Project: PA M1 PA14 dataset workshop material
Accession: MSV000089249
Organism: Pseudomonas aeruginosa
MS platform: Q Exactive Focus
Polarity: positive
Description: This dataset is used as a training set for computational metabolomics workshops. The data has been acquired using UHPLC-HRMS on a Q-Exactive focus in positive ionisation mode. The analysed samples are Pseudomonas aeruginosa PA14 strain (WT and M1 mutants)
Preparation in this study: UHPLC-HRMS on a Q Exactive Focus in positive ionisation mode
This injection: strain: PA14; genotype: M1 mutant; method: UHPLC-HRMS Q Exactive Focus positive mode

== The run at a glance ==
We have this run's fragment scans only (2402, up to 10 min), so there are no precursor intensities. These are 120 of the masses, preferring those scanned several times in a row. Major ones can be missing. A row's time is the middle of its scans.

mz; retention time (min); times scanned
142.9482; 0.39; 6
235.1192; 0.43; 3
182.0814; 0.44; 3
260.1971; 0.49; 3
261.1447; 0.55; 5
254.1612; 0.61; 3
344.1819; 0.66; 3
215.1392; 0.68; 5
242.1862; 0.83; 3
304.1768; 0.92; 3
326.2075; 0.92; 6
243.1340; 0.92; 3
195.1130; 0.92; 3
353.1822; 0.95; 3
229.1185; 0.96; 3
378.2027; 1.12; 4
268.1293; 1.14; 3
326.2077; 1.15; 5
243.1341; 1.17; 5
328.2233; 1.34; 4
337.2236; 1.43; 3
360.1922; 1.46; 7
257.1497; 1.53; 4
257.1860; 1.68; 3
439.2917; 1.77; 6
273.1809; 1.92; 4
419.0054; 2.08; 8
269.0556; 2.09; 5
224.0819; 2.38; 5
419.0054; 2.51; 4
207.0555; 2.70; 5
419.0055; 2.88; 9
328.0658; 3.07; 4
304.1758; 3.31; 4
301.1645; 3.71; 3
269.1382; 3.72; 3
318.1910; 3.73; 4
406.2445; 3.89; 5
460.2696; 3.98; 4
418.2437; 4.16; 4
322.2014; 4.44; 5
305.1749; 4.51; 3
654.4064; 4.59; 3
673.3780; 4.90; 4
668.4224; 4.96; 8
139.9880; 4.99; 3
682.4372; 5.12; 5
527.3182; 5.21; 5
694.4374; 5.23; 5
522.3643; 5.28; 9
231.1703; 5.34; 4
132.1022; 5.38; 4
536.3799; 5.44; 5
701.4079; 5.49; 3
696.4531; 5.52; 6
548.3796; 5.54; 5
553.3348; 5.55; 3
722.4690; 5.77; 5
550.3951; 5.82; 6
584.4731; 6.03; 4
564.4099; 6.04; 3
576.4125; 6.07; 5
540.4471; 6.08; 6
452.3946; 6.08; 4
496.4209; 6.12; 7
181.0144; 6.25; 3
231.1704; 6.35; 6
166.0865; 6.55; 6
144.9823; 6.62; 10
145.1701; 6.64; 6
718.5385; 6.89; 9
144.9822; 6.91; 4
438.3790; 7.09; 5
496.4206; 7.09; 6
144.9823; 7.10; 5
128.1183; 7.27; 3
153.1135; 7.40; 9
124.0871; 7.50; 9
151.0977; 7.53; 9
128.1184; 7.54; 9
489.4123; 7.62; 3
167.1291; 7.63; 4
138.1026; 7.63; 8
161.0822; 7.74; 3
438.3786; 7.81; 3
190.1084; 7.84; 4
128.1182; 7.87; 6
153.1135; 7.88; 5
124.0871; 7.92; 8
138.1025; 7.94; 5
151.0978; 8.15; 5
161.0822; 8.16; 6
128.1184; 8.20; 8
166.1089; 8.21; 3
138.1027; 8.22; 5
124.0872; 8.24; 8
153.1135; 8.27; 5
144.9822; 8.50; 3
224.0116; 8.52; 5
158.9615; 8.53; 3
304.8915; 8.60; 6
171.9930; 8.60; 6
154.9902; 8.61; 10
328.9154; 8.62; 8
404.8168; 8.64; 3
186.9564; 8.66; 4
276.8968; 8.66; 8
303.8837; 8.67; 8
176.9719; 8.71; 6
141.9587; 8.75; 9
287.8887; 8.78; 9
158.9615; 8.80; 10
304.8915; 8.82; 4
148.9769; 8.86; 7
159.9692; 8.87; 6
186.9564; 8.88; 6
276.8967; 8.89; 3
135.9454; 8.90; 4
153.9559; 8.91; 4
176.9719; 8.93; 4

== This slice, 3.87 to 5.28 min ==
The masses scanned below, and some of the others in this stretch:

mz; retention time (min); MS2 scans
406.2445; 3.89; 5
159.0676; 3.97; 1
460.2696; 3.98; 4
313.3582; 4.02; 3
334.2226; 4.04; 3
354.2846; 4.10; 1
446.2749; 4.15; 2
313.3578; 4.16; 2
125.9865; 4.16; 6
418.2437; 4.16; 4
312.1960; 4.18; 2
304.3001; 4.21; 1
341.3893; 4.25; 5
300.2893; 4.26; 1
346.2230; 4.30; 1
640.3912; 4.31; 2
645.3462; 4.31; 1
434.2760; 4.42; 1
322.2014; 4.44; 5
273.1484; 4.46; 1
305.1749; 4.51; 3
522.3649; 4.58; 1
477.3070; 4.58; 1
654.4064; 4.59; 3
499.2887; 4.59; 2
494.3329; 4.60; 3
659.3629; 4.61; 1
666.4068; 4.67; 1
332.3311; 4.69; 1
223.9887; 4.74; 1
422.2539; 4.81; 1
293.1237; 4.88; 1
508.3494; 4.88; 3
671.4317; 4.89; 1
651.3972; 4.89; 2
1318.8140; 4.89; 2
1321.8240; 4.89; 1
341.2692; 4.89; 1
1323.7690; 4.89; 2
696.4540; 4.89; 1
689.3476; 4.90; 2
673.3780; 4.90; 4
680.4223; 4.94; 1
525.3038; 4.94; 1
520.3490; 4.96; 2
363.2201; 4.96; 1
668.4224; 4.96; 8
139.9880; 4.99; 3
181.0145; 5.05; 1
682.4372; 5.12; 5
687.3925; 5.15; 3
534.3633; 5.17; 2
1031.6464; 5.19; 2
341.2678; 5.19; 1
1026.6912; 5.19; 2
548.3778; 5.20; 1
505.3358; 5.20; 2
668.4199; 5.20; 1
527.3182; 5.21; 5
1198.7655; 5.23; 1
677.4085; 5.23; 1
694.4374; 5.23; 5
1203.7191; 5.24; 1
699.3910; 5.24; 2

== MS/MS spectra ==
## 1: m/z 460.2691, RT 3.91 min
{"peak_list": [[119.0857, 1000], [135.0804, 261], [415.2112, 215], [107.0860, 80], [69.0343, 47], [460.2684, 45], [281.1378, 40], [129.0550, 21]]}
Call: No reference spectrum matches. Formula candidates: C26H38NO6+, score 0.82. If C26H38NO6+: assigned product ions: 415.2112 C24H31O6+, 135.0804 C9H11O+, 119.0857 C9H11+, 107.0860 C8H11+, 69.0343 C4H5O+. Mass differences fit C2H7N to 415.2112.

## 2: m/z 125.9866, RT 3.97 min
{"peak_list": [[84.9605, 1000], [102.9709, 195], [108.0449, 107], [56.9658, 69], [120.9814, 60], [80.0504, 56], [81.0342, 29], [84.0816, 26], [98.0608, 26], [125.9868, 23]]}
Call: Probably not a sample metabolite as such: calcium adduct ion, CaC3H4NO2+. (p = 0.65)

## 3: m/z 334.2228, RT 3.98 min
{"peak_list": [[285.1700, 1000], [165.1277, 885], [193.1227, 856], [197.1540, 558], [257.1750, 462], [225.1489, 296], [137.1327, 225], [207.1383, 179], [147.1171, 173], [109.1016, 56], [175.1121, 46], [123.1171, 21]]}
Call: Ion C16H32NO6+, likely [M+NH4]+ of C16H28O6; structure open. (p = 0.99). Class: Fatty Acyls.
Chance of each structure for C16H28O6 [M+NH4]+:
- trimethyl 1,3,5-trimethylheptane-1,3,5-tricarboxylate, CCC(C)(CC(C)(CC(C)C(=O)OC)C(=O)OC)C(=O)OC: 0.18
- trimethyl decane-1,2,3-tricarboxylate, CCCCCCCC(C(=O)OC)C(CC(=O)OC)C(=O)OC: 0.04
- none of these: 0.78
Assigned peaks:
- m/z 285.1700 C15H25O5+
- m/z 257.1750 C14H25O4+ (C2H7NO2 lost)
- m/z 225.1489 C13H21O3+
- m/z 207.1383 C13H19O2+
- m/z 197.1540 C12H21O2+
- m/z 175.1121 C12H15O+
- m/z 165.1277 C11H17O+
- m/z 147.1171 C11H15+
- m/z 137.1327 C10H17+
- m/z 109.1016 C8H13+

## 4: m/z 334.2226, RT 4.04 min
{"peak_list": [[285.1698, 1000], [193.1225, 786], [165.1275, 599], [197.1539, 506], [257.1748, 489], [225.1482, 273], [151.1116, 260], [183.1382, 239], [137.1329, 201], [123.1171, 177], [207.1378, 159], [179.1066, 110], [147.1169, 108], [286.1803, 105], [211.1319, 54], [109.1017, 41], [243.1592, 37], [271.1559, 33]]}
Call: Ion C16H32NO6+, likely [M+NH4]+ of C16H28O6; structure open. (p = 0.99). Class: Fatty Acyls.
Chance of each structure for C16H28O6 [M+NH4]+:
- trimethyl 1,3,5-trimethylheptane-1,3,5-tricarboxylate, CCC(C)(CC(C)(CC(C)C(=O)OC)C(=O)OC)C(=O)OC: 0.18
- trimethyl decane-1,2,3-tricarboxylate, CCCCCCCC(C(=O)OC)C(CC(=O)OC)C(=O)OC: 0.04
- none of these: 0.78
Assigned peaks:
- m/z 285.1698 C15H25O5+
- m/z 257.1748 C14H25O4+ (C2H7NO2 lost)
- m/z 225.1482 C13H21O3+
- m/z 207.1378 C13H19O2+
- m/z 197.1539 C12H21O2+
- m/z 183.1382 C11H19O2+
- m/z 179.1066 C11H15O2+
- m/z 165.1275 C11H17O+
- m/z 151.1116 C10H15O+
- m/z 147.1169 C11H15+
- m/z 137.1329 C10H17+
- m/z 123.1171 C9H15+
- m/z 109.1017 C8H13+

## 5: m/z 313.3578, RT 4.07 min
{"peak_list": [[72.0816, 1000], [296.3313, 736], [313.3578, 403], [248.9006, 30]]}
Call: Ion C20H45N2+, likely [M+H]+ of C20H44N2; structure open. (p = 0.99). Class: Organonitrogen compounds.
Assigned peaks:
- m/z 313.3578 C20H45N2+ precursor
- m/z 296.3313 C20H42N+ (NH3 lost)
- m/z 72.0816 C4H10N+

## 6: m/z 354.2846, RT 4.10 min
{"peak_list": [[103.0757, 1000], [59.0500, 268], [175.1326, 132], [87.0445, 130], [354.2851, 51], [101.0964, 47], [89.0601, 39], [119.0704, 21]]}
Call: Ion C17H40NO6+, likely [M+NH4]+ of C17H36O6; structure open. (p = 0.95).
Chance of each structure for C17H36O6 [M+NH4]+:
- CCCCOCCOCCOCOCCOCCOCCCC: 0.42
- none of these: 0.58
Assigned peaks:
- m/z 354.2851 C17H40NO6+ precursor
- m/z 175.1326 C9H19O3+
- m/z 103.0757 C5H11O2+
- m/z 101.0964 C6H13O+
- m/z 87.0445 C4H7O2+
- m/z 59.0500 C3H7O+

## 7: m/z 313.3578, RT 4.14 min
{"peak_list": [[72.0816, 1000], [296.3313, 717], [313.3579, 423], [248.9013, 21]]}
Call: Ion C20H45N2+, likely [M+H]+ of C20H44N2; structure open. (p = 0.99). Class: Organonitrogen compounds.
Assigned peaks:
- m/z 313.3579 C20H45N2+ precursor
- m/z 296.3313 C20H42N+ (NH3 lost)
- m/z 72.0816 C4H10N+

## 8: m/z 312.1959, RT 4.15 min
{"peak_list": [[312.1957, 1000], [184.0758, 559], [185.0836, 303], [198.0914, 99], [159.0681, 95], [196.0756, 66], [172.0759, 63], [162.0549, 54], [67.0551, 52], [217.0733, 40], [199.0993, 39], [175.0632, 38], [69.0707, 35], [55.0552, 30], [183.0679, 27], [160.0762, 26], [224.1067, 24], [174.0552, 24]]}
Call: Best formula C20H25NO2 as [M+H]+; not identified further.
Assigned peaks:
- m/z 312.1957 C20H26NO2+ precursor
- m/z 224.1067 C15H14NO+ (C5H12O lost)
- m/z 198.0914 C13H12NO+
- m/z 196.0756 C13H10NO+
- m/z 185.0836 C12H11NO+•
- m/z 184.0758 C12H10NO+
- m/z 174.0552 C10H8NO2+
- m/z 172.0759 C11H10NO+
- m/z 162.0549 C9H8NO2+
- m/z 160.0762 C10H10NO+
- m/z 159.0681 C10H9NO+•
- m/z 69.0707 C5H9+
- m/z 67.0551 C5H7+
- m/z 55.0552 C4H7+

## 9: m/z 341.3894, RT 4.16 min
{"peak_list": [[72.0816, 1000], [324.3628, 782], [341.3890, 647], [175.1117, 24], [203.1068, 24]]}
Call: Ion C22H49N2+, likely [M+H]+ of C22H48N2; structure open. (p = 0.99).
Assigned peaks:
- m/z 341.3890 C22H49N2+ precursor
- m/z 324.3628 C22H46N+ (NH3 lost)
- m/z 72.0816 C4H10N+

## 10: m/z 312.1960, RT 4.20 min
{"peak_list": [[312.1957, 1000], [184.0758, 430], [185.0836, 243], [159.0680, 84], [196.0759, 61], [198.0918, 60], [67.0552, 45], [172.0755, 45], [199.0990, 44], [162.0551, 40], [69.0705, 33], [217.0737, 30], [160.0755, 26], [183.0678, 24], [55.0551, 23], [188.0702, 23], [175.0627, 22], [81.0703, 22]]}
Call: Level 4: C20H25NO2 | [M+H]+.
Assigned peaks:
- m/z 312.1957 C20H26NO2+ precursor
- m/z 199.0990 C13H13NO+•
- m/z 198.0918 C13H12NO+
- m/z 196.0759 C13H10NO+
- m/z 188.0702 C11H10NO2+
- m/z 185.0836 C12H11NO+•
- m/z 184.0758 C12H10NO+
- m/z 172.0755 C11H10NO+
- m/z 162.0551 C9H8NO2+
- m/z 160.0755 C10H10NO+
- m/z 159.0680 C10H9NO+•
- m/z 81.0703 C6H9+
- m/z 69.0705 C5H9+
- m/z 67.0552 C5H7+
- m/z 55.0551 C4H7+

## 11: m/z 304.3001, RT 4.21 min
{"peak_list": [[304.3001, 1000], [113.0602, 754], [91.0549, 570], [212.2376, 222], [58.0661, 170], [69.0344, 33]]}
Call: Ion formula C21H38N+; adduct and structure open. (p = 1.00). Class: Benzene and substituted derivatives.
Assigned peaks:
- m/z 304.3001 C21H38N+ precursor
- m/z 212.2376 C14H30N+ (C7H8 lost)
- m/z 91.0549 C7H7+
- m/z 58.0661 C3H8N+

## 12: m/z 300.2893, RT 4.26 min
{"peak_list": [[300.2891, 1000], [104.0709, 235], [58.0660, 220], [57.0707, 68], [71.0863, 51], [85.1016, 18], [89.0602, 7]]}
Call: Ion formula C18H38NO2+; adduct and structure open. (p = 1.00).
Chance of each structure:
- laurcetium, CCCCCCCCCCCC[N+](C)(C)CC(=O)OCC as [M]+: 0.06
- carboxymethyl-dimethyl-tetradecylazanium, CCCCCCCCCCCCCC[N+](C)(C)CC(=O)O as [M+H]+: 0.04
- none of these: 0.90
Assigned peaks:
- m/z 300.2891 C18H38NO2+ precursor
- m/z 104.0709 C4H10NO2+
- m/z 85.1016 C6H13+
- m/z 71.0863 C5H11+
- m/z 58.0660 C3H8N+
- m/z 57.0707 C4H9+

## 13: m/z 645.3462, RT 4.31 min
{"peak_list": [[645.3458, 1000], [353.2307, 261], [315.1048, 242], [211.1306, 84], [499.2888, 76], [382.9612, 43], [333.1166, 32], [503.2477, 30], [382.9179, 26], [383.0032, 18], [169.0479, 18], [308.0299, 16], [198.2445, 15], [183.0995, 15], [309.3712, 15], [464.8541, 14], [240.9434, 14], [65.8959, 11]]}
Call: Ion C30H54NaO13+, likely [M+Na]+ of C30H54O13; structure open. (p = 0.96).
Chance of each structure for C30H54O13 [M+Na]+:
- CCCCCCCC(CC(=O)OC(CCCCC)CC(=O)O)OC1OC(C)C(O)C(O)C1OC1OC(C)C(O)C(O)C1O: 0.33
- CCCCCCC(CC(=O)O)OC(=O)CC(CCCCCC)OC1OC(C)C(O)C(O)C1OC1OC(C)C(O)C(O)C1O: 0.03
- none of these: 0.64
Assigned peaks:
- m/z 645.3458 C30H54NaO13+ precursor
- m/z 503.2477 C22H40NaO11+
- m/z 499.2888 C24H44NaO9+
- m/z 353.2307 C18H34NaO5+
- m/z 333.1166 C12H22NaO9+
- m/z 315.1048 C12H20NaO8+
- m/z 211.1306 C10H20NaO3+
- m/z 183.0995 C8H16NaO3+
- m/z 169.0479 C6H10NaO4+

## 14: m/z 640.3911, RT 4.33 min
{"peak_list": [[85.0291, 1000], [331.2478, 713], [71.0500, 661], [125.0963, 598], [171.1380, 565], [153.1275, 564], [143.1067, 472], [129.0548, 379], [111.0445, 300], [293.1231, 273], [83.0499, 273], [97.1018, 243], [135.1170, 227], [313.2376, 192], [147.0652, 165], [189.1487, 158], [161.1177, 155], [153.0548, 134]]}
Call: Appears at about the same time as scan 13, and together they fit one molecule, C30H54O13, as [M+Na]+ there and [M+NH4]+ here. So this ion is probably C30H58NO13+.
Chance of each structure for C30H54O13 [M+NH4]+:
- CCCCCCCC(CC(=O)OC(CCCCC)CC(=O)O)OC1OC(C)C(O)C(O)C1OC1OC(C)C(O)C(O)C1O: 0.10
- CCCCCCCC(CC(=O)O)OC(=O)CC(CCCCC)OC1OC(C)C(O)C(O)C1OC1OC(C)C(O)C(O)C1O: 0.06
- none of these: 0.84
Assigned peaks:
- m/z 331.2478 C18H35O5+
- m/z 313.2376 C18H33O4+
- m/z 293.1231 C12H21O8+
- m/z 189.1487 C10H21O3+
- m/z 171.1380 C10H19O2+
- m/z 161.1177 C8H17O3+
- m/z 153.1275 C10H17O+
- m/z 153.0548 C8H9O3+
- m/z 147.0652 C6H11O4+
- m/z 143.1067 C8H15O2+
- m/z 135.1170 C10H15+
- m/z 129.0548 C6H9O3+
- m/z 125.0963 C8H13O+
- m/z 111.0445 C6H7O2+
- m/z 97.1018 C7H13+
- m/z 85.0291 C4H5O2+
- m/z 83.0499 C5H7O+
- m/z 71.0500 C4H7O+

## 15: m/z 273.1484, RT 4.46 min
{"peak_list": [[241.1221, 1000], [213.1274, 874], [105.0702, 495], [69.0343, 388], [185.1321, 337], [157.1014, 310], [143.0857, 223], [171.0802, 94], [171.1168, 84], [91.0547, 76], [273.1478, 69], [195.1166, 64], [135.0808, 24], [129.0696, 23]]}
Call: Ion formula C17H21O3+; adduct and structure open. (p = 0.99).
Assigned peaks:
- m/z 273.1478 C17H21O3+ precursor
- m/z 241.1221 C16H17O2+ (CH4O lost)
- m/z 213.1274 C15H17O+ (C2H4O2 lost)
- m/z 195.1166 C15H15+ (C2H6O3 lost)
- m/z 185.1321 C14H17+ (C3H4O3 lost)
- m/z 171.1168 C13H15+
- m/z 171.0802 C12H11O+
- m/z 157.1014 C12H13+
- m/z 143.0857 C11H11+
- m/z 105.0702 C8H9+
- m/z 91.0547 C7H7+
- m/z 69.0343 C4H5O+

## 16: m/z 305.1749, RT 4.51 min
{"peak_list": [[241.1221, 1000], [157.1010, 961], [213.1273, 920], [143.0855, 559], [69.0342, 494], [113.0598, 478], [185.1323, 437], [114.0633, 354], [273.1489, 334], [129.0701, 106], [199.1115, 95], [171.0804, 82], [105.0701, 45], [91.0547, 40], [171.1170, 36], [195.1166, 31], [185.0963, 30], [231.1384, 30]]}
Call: Ion formula C18H25O4+; adduct and structure open. (p = 0.99).
Assigned peaks:
- m/z 273.1489 C17H21O3+ (CH4O lost)
- m/z 241.1221 C16H17O2+
- m/z 213.1273 C15H17O+ (C3H8O3 lost)
- m/z 199.1115 C14H15O+
- m/z 185.1323 C14H17+
- m/z 171.0804 C12H11O+
- m/z 157.1010 C12H13+
- m/z 143.0855 C11H11+
- m/z 129.0701 C10H9+
- m/z 113.0598 C6H9O2+
- m/z 105.0701 C8H9+
- m/z 69.0342 C4H5O+

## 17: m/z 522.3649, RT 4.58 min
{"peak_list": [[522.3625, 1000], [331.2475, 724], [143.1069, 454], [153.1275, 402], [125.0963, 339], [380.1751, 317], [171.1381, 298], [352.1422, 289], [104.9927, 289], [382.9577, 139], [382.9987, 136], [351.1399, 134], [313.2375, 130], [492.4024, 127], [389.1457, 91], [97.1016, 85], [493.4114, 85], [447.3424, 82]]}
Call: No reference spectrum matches. Formula candidates: C26H52NO9+, score 0.18. Low-mass fragments fit 171.1381 C10H19O2+, 153.1275 C10H17O+, 143.1069 C8H15O2+, 125.0963 C8H13O+, 97.1016 C7H13+.

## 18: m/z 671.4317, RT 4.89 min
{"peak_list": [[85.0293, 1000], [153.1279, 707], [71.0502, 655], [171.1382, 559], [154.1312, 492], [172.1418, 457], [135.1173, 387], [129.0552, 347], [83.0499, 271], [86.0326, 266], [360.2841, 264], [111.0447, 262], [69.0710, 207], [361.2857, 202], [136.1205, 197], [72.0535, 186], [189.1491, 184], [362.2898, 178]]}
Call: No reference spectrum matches. No formula scored well. Low-mass fragments fit 171.1382 C10H19O2+, 153.1279 C10H17O+, 135.1173 C10H15+, 129.0552 C6H9O3+, 111.0447 C6H7O2+.

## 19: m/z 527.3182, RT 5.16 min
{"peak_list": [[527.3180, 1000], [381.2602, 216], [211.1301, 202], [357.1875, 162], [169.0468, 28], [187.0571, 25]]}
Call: Ion formula C26H48NaO9+; adduct and structure open.

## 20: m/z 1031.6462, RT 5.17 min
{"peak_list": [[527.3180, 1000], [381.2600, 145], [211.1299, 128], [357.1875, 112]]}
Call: Ion formula C52H96NaO18+; adduct and structure open. Some main peaks are unassigned, so the spectrum may be mixed.

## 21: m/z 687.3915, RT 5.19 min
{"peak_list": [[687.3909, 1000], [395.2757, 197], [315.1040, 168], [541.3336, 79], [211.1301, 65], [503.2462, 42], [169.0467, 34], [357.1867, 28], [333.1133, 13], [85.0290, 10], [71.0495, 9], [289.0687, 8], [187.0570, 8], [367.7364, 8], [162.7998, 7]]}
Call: Ion C33H60NaO13+, likely [M+Na]+ of C33H60O13; structure open.

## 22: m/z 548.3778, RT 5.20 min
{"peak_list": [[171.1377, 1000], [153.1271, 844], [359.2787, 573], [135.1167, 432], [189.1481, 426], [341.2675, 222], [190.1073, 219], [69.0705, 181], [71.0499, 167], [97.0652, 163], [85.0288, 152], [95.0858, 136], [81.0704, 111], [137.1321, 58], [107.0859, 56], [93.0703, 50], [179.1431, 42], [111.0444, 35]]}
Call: Tentative composition C28H54NO9+. (p = 0.77).
Assigned peaks:
- m/z 359.2787 C20H39O5+
- m/z 190.1073 C8H16NO4+
- m/z 189.1481 C10H21O3+
- m/z 179.1431 C12H19O+
- m/z 171.1377 C10H19O2+
- m/z 153.1271 C10H17O+
- m/z 137.1321 C10H17+
- m/z 135.1167 C10H15+
- m/z 107.0859 C8H11+
- m/z 97.0652 C6H9O+
- m/z 95.0858 C7H11+
- m/z 93.0703 C7H9+
- m/z 85.0288 C4H5O2+
- m/z 81.0704 C6H9+
- m/z 71.0499 C4H7O+
- m/z 69.0705 C5H9+

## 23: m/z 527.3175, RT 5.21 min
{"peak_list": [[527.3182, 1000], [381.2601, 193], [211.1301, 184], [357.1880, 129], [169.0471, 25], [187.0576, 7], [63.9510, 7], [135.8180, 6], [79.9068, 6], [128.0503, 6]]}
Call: Ion formula C26H48NaO9+; adduct and structure open. (p = 1.00). Class: Fatty Acyls.
Assigned peaks:
- m/z 527.3182 C26H48NaO9+ precursor
- m/z 357.1880 C16H30NaO7+
- m/z 211.1301 C10H20NaO3+
- m/z 169.0471 C6H10NaO4+

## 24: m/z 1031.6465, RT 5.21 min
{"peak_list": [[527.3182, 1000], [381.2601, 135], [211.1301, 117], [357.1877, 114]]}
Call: Ion formula C52H96NaO18+; adduct and structure open. Some main peaks are unassigned, so the spectrum may be mixed.

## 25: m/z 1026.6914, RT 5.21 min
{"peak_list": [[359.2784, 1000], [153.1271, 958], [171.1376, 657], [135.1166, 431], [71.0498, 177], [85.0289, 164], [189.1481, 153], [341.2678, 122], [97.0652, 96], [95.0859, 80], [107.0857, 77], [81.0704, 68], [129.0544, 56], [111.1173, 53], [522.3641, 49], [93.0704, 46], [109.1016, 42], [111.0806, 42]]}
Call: Ion formula C52H100NO18+; adduct and structure open. (p = 0.96). Class: Fatty Acyls. This ion alone may not settle the call.
Assigned peaks:
- m/z 189.1481 C10H21O3+
- m/z 171.1376 C10H19O2+
- m/z 153.1271 C10H17O+
- m/z 135.1166 C10H15+
- m/z 129.0544 C6H9O3+
- m/z 111.1173 C8H15+
- m/z 111.0806 C7H11O+
- m/z 109.1016 C8H13+
- m/z 107.0857 C8H11+
- m/z 97.0652 C6H9O+
- m/z 95.0859 C7H11+
- m/z 93.0704 C7H9+
- m/z 85.0289 C4H5O2+
- m/z 81.0704 C6H9+
- m/z 71.0498 C4H7O+

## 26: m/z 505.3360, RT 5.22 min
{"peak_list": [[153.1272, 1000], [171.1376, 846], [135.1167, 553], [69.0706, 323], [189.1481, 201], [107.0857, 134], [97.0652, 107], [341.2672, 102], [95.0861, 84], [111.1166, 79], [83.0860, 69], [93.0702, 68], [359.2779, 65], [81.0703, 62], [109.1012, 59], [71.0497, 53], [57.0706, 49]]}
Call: Likely Rha-C10-C10, CCCCCCCC(CC(=O)O)OC(=O)CC(CCCCCCC)OC1OC(C)C(O)C(O)C1O or a close isomer (C26H48O9, [M+H]+). (p = 0.76). Class: Fatty Acyls.
Assigned peaks:
- m/z 189.1481 C10H21O3+
- m/z 171.1376 C10H19O2+
- m/z 153.1272 C10H17O+
- m/z 135.1167 C10H15+
- m/z 111.1166 C8H15+
- m/z 109.1012 C8H13+
- m/z 107.0857 C8H11+
- m/z 97.0652 C6H9O+
- m/z 95.0861 C7H11+
- m/z 93.0702 C7H9+
- m/z 83.0860 C6H11+
- m/z 81.0703 C6H9+
- m/z 71.0497 C4H7O+
- m/z 69.0706 C5H9+
- m/z 57.0706 C4H9+

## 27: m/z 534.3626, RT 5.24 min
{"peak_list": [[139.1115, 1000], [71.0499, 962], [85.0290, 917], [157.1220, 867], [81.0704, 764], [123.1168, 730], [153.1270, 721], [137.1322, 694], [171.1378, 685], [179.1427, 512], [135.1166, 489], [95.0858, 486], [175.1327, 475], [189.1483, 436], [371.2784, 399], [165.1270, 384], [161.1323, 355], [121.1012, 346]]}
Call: Tentative composition C27H52NO9+. A better scan would help confirm this. (p = 0.64).
Assigned peaks:
- m/z 189.1483 C10H21O3+
- m/z 179.1427 C12H19O+
- m/z 175.1327 C9H19O3+
- m/z 171.1378 C10H19O2+
- m/z 165.1270 C11H17O+
- m/z 161.1323 C12H17+
- m/z 157.1220 C9H17O2+
- m/z 153.1270 C10H17O+
- m/z 139.1115 C9H15O+
- m/z 137.1322 C10H17+
- m/z 135.1166 C10H15+
- m/z 123.1168 C9H15+
- m/z 121.1012 C9H13+
- m/z 95.0858 C7H11+
- m/z 85.0290 C4H5O2+
- m/z 81.0704 C6H9+
- m/z 71.0499 C4H7O+

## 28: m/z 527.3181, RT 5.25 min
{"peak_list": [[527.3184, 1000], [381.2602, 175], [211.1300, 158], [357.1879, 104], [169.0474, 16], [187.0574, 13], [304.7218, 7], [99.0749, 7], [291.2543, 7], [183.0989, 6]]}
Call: Elutes with scan 26, and the two masses fit one molecule, C26H48O9, as [M+H]+ there and [M+Na]+ here. The ion is then C26H48NaO9+.
Assigned peaks:
- m/z 527.3184 C26H48NaO9+ precursor
- m/z 357.1879 C16H30NaO7+
- m/z 211.1300 C10H20NaO3+
- m/z 187.0574 C6H12NaO5+
- m/z 169.0474 C6H10NaO4+

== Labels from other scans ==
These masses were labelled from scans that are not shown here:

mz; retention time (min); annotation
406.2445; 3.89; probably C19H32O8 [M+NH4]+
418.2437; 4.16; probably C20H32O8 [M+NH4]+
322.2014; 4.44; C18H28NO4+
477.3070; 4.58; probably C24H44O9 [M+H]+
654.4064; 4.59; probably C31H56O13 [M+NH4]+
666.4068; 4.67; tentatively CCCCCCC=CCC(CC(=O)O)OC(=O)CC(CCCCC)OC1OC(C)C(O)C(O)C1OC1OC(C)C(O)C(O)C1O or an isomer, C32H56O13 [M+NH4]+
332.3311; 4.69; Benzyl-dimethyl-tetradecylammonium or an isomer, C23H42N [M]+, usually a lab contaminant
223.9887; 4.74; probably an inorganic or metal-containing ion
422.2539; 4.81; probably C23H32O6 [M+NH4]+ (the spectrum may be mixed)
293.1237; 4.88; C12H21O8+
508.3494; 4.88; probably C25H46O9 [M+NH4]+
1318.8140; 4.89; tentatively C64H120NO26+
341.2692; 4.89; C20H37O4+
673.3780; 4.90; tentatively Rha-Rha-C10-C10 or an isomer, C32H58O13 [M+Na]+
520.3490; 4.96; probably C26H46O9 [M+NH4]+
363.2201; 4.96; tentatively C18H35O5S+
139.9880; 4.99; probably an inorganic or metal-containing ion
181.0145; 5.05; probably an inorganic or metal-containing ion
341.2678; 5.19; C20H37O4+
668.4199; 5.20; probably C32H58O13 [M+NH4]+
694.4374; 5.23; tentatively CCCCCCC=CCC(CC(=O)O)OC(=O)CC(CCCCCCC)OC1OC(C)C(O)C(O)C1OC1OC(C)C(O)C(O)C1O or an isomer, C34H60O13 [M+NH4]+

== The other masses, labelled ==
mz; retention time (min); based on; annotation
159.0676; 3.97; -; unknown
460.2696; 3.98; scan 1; unknown
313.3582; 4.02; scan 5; probably C20H44N2 [M+H]+
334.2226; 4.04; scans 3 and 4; probably C16H28O6 [M+NH4]+
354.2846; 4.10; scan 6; probably C17H36O6 [M+NH4]+
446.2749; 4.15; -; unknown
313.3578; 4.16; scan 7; probably C20H44N2 [M+H]+
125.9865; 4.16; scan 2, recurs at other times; probably a calcium adduct ion (perhaps background, or a peak's tail)
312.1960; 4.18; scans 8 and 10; probably C20H25NO2 [M+H]+
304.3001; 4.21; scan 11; C21H38N+
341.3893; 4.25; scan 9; probably C22H48N2 [M+H]+
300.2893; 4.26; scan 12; C18H38NO2+
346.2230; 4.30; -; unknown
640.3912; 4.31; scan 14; probably C30H54O13 [M+NH4]+
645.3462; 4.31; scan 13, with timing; probably [M+Na]+ of the molecule that gives 640.3912 (C30H54O13)
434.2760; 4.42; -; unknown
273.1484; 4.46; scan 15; C17H21O3+
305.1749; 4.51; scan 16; C18H25O4+
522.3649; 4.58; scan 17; unknown
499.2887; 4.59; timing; probably [M+Na]+ of the molecule that gives 477.3070 (C24H44O9)
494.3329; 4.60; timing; probably [M+NH4]+ of the molecule that gives 477.3070 (C24H44O9)
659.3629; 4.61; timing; probably [M+Na]+ of the molecule that gives 654.4064 (C31H56O13)
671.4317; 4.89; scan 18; unknown
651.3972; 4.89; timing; probably [M+H]+ of the molecule that gives 673.3780 (tentatively Rha-Rha-C10-C10 or an isomer)
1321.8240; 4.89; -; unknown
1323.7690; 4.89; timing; probably [2M+Na]+ of the molecule that gives 673.3780 (tentatively Rha-Rha-C10-C10 or an isomer)
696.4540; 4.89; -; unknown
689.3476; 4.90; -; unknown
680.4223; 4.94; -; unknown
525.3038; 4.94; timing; probably [M+Na]+ of the molecule that gives 520.3490 (C26H46O9)
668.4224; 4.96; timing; probably [M+NH4]+ of the molecule that gives 673.3780 (tentatively Rha-Rha-C10-C10 or an isomer)
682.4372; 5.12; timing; probably [M+NH4]+ of the molecule that gives 687.3925 (C33H60O13)
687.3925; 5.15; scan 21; probably C33H60O13 [M+Na]+
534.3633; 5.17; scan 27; tentatively C27H52NO9+
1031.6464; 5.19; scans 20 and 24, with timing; probably [2M+Na]+ of the molecule that gives 505.3358 (likely Rha-C10-C10 or an isomer)
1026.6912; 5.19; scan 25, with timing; probably [2M+NH4]+ of the molecule that gives 505.3358 (likely Rha-C10-C10 or an isomer)
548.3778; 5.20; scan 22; tentatively C28H54NO9+
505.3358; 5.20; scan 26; likely Rha-C10-C10 or an isomer, C26H48O9 [M+H]+
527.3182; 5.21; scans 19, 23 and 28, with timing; probably [M+Na]+ of the molecule that gives 505.3358 (likely Rha-C10-C10 or an isomer)
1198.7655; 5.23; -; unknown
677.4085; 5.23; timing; probably [M+H]+ of the molecule that gives 694.4374 (C34H60O13)
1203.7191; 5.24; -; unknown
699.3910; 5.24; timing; probably [M+Na]+ of the molecule that gives 694.4374 (C34H60O13)

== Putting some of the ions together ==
- At 4.31 min, 2 masses probably come from one molecule, C30H54O13: 640.3912 [M+NH4]+ and 645.3462 [M+Na]+.
- At 4.58 min, 3 masses probably come from one molecule, C24H44O9: 477.3070 [M+H]+, 499.2887 [M+Na]+ and 494.3329 [M+NH4]+.
- At 4.59 min, 2 masses probably come from one molecule, C31H56O13: 654.4064 [M+NH4]+ and 659.3629 [M+Na]+.
- At 4.90 min, 4 masses probably come from one molecule, tentatively Rha-Rha-C10-C10 or an isomer (C32H58O13): 673.3780 [M+Na]+, 651.3972 [M+H]+, 668.4224 [M+NH4]+ and 1323.7690 [2M+Na]+.
- At 4.96 min, 2 masses probably come from one molecule, C26H46O9: 520.3490 [M+NH4]+ and 525.3038 [M+Na]+.
- At 5.15 min, 2 masses probably come from one molecule, C33H60O13: 687.3925 [M+Na]+ and 682.4372 [M+NH4]+.
- At 5.20 min, 4 masses probably come from one molecule, likely Rha-C10-C10 or an isomer (C26H48O9): 505.3358 [M+H]+, 527.3182 [M+Na]+, 1031.6464 [2M+Na]+ and 1026.6912 [2M+NH4]+.
- At 5.23 min, 3 masses probably come from one molecule, tentatively CCCCCCC=CCC(CC(=O)O)OC(=O)CC(CCCCCCC)OC1OC(C)C(O)C(O)C1OC1OC(C)C(O)C(O)C1O or an isomer (C34H60O13): 694.4374 [M+NH4]+, 677.4085 [M+H]+ and 699.3910 [M+Na]+.